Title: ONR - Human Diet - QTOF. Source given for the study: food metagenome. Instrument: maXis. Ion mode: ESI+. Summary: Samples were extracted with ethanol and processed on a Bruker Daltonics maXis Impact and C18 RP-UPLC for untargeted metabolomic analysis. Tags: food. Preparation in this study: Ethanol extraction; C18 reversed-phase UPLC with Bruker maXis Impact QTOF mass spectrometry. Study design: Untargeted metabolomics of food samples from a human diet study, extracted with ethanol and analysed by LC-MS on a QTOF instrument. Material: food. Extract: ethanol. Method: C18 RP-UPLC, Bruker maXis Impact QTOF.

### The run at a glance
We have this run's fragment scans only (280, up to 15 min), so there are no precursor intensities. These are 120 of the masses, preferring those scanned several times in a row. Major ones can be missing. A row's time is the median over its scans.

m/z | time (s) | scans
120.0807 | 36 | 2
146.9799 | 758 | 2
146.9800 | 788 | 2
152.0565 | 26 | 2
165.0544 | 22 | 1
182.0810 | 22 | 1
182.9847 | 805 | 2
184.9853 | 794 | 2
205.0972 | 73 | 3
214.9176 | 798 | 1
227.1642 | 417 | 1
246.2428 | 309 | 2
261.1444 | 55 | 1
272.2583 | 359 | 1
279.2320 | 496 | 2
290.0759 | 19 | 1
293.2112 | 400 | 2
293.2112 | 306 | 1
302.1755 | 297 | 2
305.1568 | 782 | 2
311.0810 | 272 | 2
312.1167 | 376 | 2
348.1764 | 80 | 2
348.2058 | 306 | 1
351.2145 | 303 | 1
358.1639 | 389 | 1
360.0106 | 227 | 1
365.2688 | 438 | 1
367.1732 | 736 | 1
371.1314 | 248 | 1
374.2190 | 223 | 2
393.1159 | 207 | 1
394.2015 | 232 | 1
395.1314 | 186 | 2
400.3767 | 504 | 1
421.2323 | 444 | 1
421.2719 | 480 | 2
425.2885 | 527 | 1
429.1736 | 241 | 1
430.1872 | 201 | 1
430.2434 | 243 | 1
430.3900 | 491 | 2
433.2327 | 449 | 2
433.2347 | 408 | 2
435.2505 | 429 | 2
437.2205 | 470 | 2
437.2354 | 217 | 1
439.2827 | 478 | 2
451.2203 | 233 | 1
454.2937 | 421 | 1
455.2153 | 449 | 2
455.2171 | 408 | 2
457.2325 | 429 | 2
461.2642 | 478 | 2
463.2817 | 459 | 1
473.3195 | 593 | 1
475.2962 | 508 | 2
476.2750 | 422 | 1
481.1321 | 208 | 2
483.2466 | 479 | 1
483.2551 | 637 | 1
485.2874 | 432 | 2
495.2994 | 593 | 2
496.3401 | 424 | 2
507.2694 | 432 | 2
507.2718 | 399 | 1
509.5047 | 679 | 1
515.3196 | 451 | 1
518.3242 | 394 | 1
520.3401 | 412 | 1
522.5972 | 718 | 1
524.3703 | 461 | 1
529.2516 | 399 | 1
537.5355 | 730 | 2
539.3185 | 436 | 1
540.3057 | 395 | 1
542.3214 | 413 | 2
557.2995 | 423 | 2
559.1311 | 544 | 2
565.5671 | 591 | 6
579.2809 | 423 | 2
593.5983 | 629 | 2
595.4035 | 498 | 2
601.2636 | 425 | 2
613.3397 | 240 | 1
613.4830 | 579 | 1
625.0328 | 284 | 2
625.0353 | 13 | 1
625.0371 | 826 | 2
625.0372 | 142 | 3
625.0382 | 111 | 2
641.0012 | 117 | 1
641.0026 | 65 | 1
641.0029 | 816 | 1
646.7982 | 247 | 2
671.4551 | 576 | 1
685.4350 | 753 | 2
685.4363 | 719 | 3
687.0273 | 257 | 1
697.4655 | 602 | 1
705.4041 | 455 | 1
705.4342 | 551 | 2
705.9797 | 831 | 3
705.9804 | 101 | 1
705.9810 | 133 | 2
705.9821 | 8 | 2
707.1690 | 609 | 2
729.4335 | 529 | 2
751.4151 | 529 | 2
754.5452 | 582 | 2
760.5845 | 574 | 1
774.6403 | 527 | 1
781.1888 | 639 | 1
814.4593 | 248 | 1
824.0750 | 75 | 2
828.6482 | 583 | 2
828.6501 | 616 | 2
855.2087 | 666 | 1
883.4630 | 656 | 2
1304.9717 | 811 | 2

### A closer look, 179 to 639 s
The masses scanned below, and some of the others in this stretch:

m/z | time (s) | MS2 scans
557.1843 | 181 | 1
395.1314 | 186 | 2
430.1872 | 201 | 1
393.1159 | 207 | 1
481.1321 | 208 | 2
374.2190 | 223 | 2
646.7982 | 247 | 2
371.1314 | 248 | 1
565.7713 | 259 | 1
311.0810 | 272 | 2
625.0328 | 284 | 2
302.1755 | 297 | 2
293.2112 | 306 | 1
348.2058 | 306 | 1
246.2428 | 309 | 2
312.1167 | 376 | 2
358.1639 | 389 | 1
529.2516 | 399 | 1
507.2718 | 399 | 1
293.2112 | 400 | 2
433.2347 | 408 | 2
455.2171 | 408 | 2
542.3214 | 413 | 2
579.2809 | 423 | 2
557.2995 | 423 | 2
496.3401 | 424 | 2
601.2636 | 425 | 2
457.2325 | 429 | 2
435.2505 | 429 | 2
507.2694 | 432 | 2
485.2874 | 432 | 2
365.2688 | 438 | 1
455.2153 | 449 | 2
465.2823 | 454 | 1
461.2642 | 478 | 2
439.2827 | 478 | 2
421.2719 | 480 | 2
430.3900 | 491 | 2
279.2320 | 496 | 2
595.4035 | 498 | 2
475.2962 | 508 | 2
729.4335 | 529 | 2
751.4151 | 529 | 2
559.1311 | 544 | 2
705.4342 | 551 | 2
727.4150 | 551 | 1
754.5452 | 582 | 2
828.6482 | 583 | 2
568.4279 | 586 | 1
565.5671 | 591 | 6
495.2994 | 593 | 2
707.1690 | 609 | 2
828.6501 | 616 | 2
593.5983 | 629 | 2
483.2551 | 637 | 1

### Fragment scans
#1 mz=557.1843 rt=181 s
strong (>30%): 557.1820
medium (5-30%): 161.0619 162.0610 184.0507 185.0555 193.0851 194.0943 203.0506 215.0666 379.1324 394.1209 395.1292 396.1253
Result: Likely COc1cc(C=CCOC2OC(CO)C(O)C(O)C2O)cc(OC)c1OC1OC(CO)C(O)C(O)C1O or a close isomer (C23H34O14, [M+Na]+). Confidence 0.82. Likely class: Organooxygen compounds.
Fragment ions:
  184.0507 = C12H8O2+•
  193.0851 = C11H13O3+
  194.0943 = C11H14O3+•
  215.0666 = C11H12NaO3+
  395.1292 = C17H24NaO9+
  396.1253 = C15H24O12+•
  557.1820 = precursor
Chance of each structure for C23H34O14 [M+Na]+:
  COc1cc(C=CCOC2OC(CO)C(O)C(O)C2O)cc(OC)c1OC1OC(CO)C(O)C(O)C1O: 42%
  COc1cc(C=CCO)cc(OC)c1OC1OC(CO)C(O)C(OC2OC(CO)C(O)C(O)C2O)C1O (in silico): 3%
  something else: 55%

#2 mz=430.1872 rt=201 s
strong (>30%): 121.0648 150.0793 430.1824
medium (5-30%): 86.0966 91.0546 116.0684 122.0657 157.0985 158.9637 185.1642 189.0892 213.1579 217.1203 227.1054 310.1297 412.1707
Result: Small ions: 121.0648 C8H9O+, 91.0546 C7H7+, 86.0966 C5H12N+.

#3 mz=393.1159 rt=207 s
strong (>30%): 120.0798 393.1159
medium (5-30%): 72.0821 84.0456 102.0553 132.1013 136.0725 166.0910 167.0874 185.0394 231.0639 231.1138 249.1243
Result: Small ions: 132.1013 C6H14NO2+, 102.0553 C4H8NO2+.

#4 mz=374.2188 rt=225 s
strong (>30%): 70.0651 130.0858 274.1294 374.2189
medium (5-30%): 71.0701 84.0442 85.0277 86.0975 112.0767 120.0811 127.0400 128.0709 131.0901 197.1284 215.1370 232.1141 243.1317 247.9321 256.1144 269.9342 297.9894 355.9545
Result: Small ions: 130.0858 C6H12NO2+, 128.0709 C6H10NO2+, 120.0811 C8H10N+, 85.0277 C4H5O2+, 84.0442 C4H6NO+, 70.0651 C4H8N+. Possible markers: 70.0651 (proline immonium).

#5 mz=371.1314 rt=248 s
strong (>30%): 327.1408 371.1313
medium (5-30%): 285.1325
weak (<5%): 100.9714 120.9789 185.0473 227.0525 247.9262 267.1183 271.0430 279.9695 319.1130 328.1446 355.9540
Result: C15H24NaO9+; most likely C15H24O9 as [M+Na]+. No structure assigned. This scan alone may not settle the call. Confidence 0.90.
Fragment ions:
  227.0525 = C8H12NaO6+
  271.0430 = C9H12NaO8+
  285.1325 = C14H21O6+ (CH3NaO3 lost)
  327.1408 = C14H24NaO7+ (CO2 lost)
  371.1313 = precursor
Chance of each structure for C15H24O9 [M+Na]+:
  CCC=CCCOC1OC(COC(=O)CC(=O)O)C(O)C(O)C1O: 35%
  something else: 65%

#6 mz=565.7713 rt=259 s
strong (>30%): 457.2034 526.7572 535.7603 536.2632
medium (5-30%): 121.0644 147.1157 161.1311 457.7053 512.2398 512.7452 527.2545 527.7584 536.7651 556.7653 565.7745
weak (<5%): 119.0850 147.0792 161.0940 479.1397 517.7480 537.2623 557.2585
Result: Precursor loses CH2O to 535.7603. Small ions: 121.0644 C8H9O+.

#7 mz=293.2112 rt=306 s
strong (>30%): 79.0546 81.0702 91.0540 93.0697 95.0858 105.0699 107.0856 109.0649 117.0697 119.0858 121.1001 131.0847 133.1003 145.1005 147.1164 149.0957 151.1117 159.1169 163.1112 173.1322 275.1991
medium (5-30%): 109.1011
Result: C18H29O3+; most likely C18H28O3 as [M+H]+. No structure assigned. Confidence 0.77.
Fragment ions:
  79.0546 = C6H7+
  81.0702 = C6H9+
  91.0540 = C7H7+
  93.0697 = C7H9+
  95.0858 = C7H11+
  105.0699 = C8H9+
  107.0856 = C8H11+
  109.0649 = C7H9O+
  109.1011 = C8H13+
  117.0697 = C9H9+
  119.0858 = C9H11+
  121.1001 = C9H13+
  131.0847 = C10H11+
  133.1003 = C10H13+
  145.1005 = C11H13+
  147.1164 = C11H15+
  149.0957 = C10H13O+
  151.1117 = C10H15O+
  159.1169 = C12H15+
  163.1112 = C11H15O+
  173.1322 = C13H17+
  275.1991 = C18H27O2+ (H2O lost)

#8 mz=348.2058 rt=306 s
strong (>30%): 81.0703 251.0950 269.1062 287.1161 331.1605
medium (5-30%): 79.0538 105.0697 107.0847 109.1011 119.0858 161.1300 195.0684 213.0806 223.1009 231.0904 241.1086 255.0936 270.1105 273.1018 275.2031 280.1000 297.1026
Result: Reads as metal adduct ion. Confidence 0.51.

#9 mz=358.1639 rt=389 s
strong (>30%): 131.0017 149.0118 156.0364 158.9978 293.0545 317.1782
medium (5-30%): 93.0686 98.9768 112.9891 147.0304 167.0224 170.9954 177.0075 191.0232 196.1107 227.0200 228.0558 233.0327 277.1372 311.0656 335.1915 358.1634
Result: Precursor loses C6H10O5 to 196.1107.

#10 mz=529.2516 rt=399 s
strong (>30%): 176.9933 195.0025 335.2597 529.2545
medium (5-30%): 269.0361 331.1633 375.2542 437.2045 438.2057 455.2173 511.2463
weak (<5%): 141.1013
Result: A weak lead: LPG 18:3, C24H43O9P, [M+Na]+.

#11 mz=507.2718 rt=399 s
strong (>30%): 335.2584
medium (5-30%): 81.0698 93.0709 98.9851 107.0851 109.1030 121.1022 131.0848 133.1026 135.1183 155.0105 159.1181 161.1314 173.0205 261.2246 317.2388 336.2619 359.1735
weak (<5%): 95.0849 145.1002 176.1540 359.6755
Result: A weak lead: LPG 18:3, C24H43O9P, [M+H]+. This ion alone may not settle the call. Confidence 0.50.
Fragment ions:
  81.0698 = C6H9+
  95.0849 = C7H11+
  107.0851 = C8H11+
  131.0848 = C10H11+
  145.1002 = C11H13+
  155.0105 = C3H8O5P+
  161.1314 = C12H17+
  173.0205 = C3H10O6P+
  335.2584 = C21H35O3+

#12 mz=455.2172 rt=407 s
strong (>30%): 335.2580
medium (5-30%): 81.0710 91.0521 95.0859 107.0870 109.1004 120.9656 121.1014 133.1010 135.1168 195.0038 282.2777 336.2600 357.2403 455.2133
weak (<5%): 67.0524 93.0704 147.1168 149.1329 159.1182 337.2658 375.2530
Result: The ion is C21H37NaO7P+.

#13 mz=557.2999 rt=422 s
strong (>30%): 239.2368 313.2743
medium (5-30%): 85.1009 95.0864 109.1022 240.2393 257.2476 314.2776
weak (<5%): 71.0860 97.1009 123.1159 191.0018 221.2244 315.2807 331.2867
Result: A weak lead: SQMG 16:0, C25H48O11S, [M+H]+. Confidence 0.66.
Fragment ions:
  85.1009 = C6H13+
  97.1009 = C7H13+
  123.1159 = C9H15+
  239.2368 = C16H31O+
  257.2476 = C16H33O2+
  313.2743 = C19H37O3+

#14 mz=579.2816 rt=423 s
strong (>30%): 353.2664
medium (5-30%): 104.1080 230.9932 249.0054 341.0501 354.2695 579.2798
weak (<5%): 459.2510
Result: Elutes with scan 13, and together they fit one molecule, C25H48O11S, as [M+H]+ there and [M+Na]+ here. Probably SQMG 16:0, C25H48O11S, as [M+Na]+. Confidence 0.74.
Fragment ions:
  230.9932 = C6H8NaO6S+
  249.0054 = C8H9O7S+
  341.0501 = C9H18NaO10S+
  353.2664 = C19H38NaO4+
  579.2798 = precursor

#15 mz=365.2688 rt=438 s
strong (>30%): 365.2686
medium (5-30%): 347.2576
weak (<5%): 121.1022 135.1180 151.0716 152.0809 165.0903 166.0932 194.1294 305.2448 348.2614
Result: C22H37O4+; most likely C22H36O4 as [M+H]+. No structure assigned. This scan alone may not settle the call. Confidence 0.90.
Fragment ions:
  165.0903 = C10H13O2+
  194.1294 = C12H18O2+•
  347.2576 = C22H35O3+ (H2O lost)
  365.2686 = precursor

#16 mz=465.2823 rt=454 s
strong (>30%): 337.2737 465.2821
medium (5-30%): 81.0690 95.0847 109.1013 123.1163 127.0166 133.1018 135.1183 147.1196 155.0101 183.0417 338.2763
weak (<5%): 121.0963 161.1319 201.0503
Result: Small ions: 161.1319 C12H17+, 123.1163 C9H15+, 109.1013 C8H13+.

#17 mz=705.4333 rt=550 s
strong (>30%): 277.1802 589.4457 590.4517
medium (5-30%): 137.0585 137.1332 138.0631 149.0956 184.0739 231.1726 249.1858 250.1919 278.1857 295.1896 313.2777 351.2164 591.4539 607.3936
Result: Tentative composition C36H66O11P+. This ion alone may not settle the call.

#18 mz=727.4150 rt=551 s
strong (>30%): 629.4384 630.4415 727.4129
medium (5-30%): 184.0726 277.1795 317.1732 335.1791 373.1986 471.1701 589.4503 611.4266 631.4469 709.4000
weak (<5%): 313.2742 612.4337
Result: C36H65NaO11P+; most likely C36H65O11P as [M+Na]+. No structure assigned. Confidence 0.81.
Fragment ions:
  277.1795 = C17H25O3+
  313.2742 = C19H37O3+
  317.1732 = C19H25O4+
  335.1791 = C26H23+
  629.4384 = C36H62NaO7+ (H3PO4 lost)
  727.4129 = precursor

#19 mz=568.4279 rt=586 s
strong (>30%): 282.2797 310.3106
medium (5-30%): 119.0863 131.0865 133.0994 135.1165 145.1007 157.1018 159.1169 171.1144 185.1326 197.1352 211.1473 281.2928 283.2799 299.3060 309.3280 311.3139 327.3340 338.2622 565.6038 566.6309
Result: Small ions: 159.1169 C12H15+, 145.1007 C11H13+, 135.1165 C10H15+.

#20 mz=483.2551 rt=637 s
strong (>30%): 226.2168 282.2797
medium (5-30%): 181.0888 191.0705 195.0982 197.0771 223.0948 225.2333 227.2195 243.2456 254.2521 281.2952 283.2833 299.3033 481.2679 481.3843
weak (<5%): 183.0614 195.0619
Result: Ranked ion formulas (unconfirmed): C20H39N2O11+ 0.17.

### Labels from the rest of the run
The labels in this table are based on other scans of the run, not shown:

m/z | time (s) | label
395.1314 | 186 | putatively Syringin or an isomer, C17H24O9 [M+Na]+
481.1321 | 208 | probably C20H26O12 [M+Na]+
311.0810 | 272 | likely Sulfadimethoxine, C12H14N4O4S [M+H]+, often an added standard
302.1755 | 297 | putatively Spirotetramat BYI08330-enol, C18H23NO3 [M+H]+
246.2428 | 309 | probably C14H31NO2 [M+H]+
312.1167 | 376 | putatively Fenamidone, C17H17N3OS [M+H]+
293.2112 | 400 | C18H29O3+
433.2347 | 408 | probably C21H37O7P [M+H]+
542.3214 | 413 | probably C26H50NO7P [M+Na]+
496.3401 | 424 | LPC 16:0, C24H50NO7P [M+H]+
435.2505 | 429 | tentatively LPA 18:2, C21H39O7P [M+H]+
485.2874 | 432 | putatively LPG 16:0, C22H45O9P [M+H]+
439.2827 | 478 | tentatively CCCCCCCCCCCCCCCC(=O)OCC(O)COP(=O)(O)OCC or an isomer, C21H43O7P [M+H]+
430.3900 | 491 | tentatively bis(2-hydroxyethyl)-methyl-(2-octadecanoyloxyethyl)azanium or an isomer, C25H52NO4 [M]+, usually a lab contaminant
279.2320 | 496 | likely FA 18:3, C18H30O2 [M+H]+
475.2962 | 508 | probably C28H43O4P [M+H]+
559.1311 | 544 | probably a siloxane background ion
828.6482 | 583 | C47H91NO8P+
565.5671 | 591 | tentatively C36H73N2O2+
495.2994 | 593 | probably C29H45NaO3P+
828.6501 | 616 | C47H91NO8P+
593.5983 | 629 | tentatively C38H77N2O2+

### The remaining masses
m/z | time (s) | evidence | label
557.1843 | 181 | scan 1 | likely COc1cc(C=CCOC2OC(CO)C(O)C(O)C2O)cc(OC)c1OC1OC(CO)C(O)C(O)C1O or an isomer, C23H34O14 [M+Na]+
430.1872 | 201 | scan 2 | unassigned
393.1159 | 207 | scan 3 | unassigned
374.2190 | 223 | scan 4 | unassigned
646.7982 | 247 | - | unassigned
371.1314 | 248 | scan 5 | probably C15H24O9 [M+Na]+
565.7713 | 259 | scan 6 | unassigned
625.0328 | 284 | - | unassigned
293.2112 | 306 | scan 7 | probably C18H28O3 [M+H]+
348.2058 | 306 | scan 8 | probably a metal adduct ion
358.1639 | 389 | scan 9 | unassigned
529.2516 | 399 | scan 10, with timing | probably [M+Na]+ of the molecule that gives 507.2718 (tentatively LPG 18:3)
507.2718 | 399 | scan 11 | tentatively LPG 18:3, C24H43O9P [M+H]+
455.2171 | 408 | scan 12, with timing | probably [M+Na]+ of the molecule that gives 433.2347 (C21H37O7P)
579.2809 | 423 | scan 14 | likely SQMG 16:0, C25H48O11S [M+Na]+
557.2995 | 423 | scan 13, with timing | probably [M+H]+ of the molecule that gives 579.2809 (likely SQMG 16:0)
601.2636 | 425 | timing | probably [M+2Na-H]+ of the molecule that gives 579.2809 (likely SQMG 16:0)
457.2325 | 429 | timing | probably [M+Na]+ of the molecule that gives 435.2505 (tentatively LPA 18:2)
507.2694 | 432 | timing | probably [M+Na]+ of the molecule that gives 485.2874 (putatively LPG 16:0)
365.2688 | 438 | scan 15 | probably C22H36O4 [M+H]+
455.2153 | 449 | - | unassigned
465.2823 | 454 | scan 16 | unassigned
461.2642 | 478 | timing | probably [M+Na]+ of the molecule that gives 439.2827 (tentatively CCCCCCCCCCCCCCCC(=O)OCC(O)COP(=O)(O)OCC or an isomer)
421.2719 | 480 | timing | probably [M+H-H2O]+ of the molecule that gives 439.2827 (tentatively CCCCCCCCCCCCCCCC(=O)OCC(O)COP(=O)(O)OCC or an isomer)
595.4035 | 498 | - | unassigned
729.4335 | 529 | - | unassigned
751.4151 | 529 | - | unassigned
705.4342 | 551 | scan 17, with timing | probably [M+H]+ of the molecule that gives 727.4150 (C36H65O11P)
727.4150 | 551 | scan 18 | probably C36H65O11P [M+Na]+
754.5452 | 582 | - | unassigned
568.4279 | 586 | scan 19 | unassigned
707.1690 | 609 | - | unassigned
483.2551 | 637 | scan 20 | unassigned

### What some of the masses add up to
- At 399 s, 2 masses probably come from one molecule, tentatively LPG 18:3 (C24H43O9P): 507.2718 [M+H]+ and 529.2516 [M+Na]+.
- At 408 s, 2 masses probably come from one molecule, C21H37O7P: 433.2347 [M+H]+ and 455.2171 [M+Na]+.
- At 423 s, 3 masses probably come from one molecule, likely SQMG 16:0 (C25H48O11S): 579.2809 [M+Na]+, 557.2995 [M+H]+ and 601.2636 [M+2Na-H]+.
- At 429 s, 2 masses probably come from one molecule, tentatively LPA 18:2 (C21H39O7P): 435.2505 [M+H]+ and 457.2325 [M+Na]+.
- At 432 s, 2 masses probably come from one molecule, putatively LPG 16:0 (C22H45O9P): 485.2874 [M+H]+ and 507.2694 [M+Na]+.
- At 478 s, 3 masses probably come from one molecule, tentatively CCCCCCCCCCCCCCCC(=O)OCC(O)COP(=O)(O)OCC or an isomer (C21H43O7P): 439.2827 [M+H]+, 461.2642 [M+Na]+ and 421.2719 [M+H-H2O]+.
- At 551 s, 2 masses probably come from one molecule, C36H65O11P: 727.4150 [M+Na]+ and 705.4342 [M+H]+.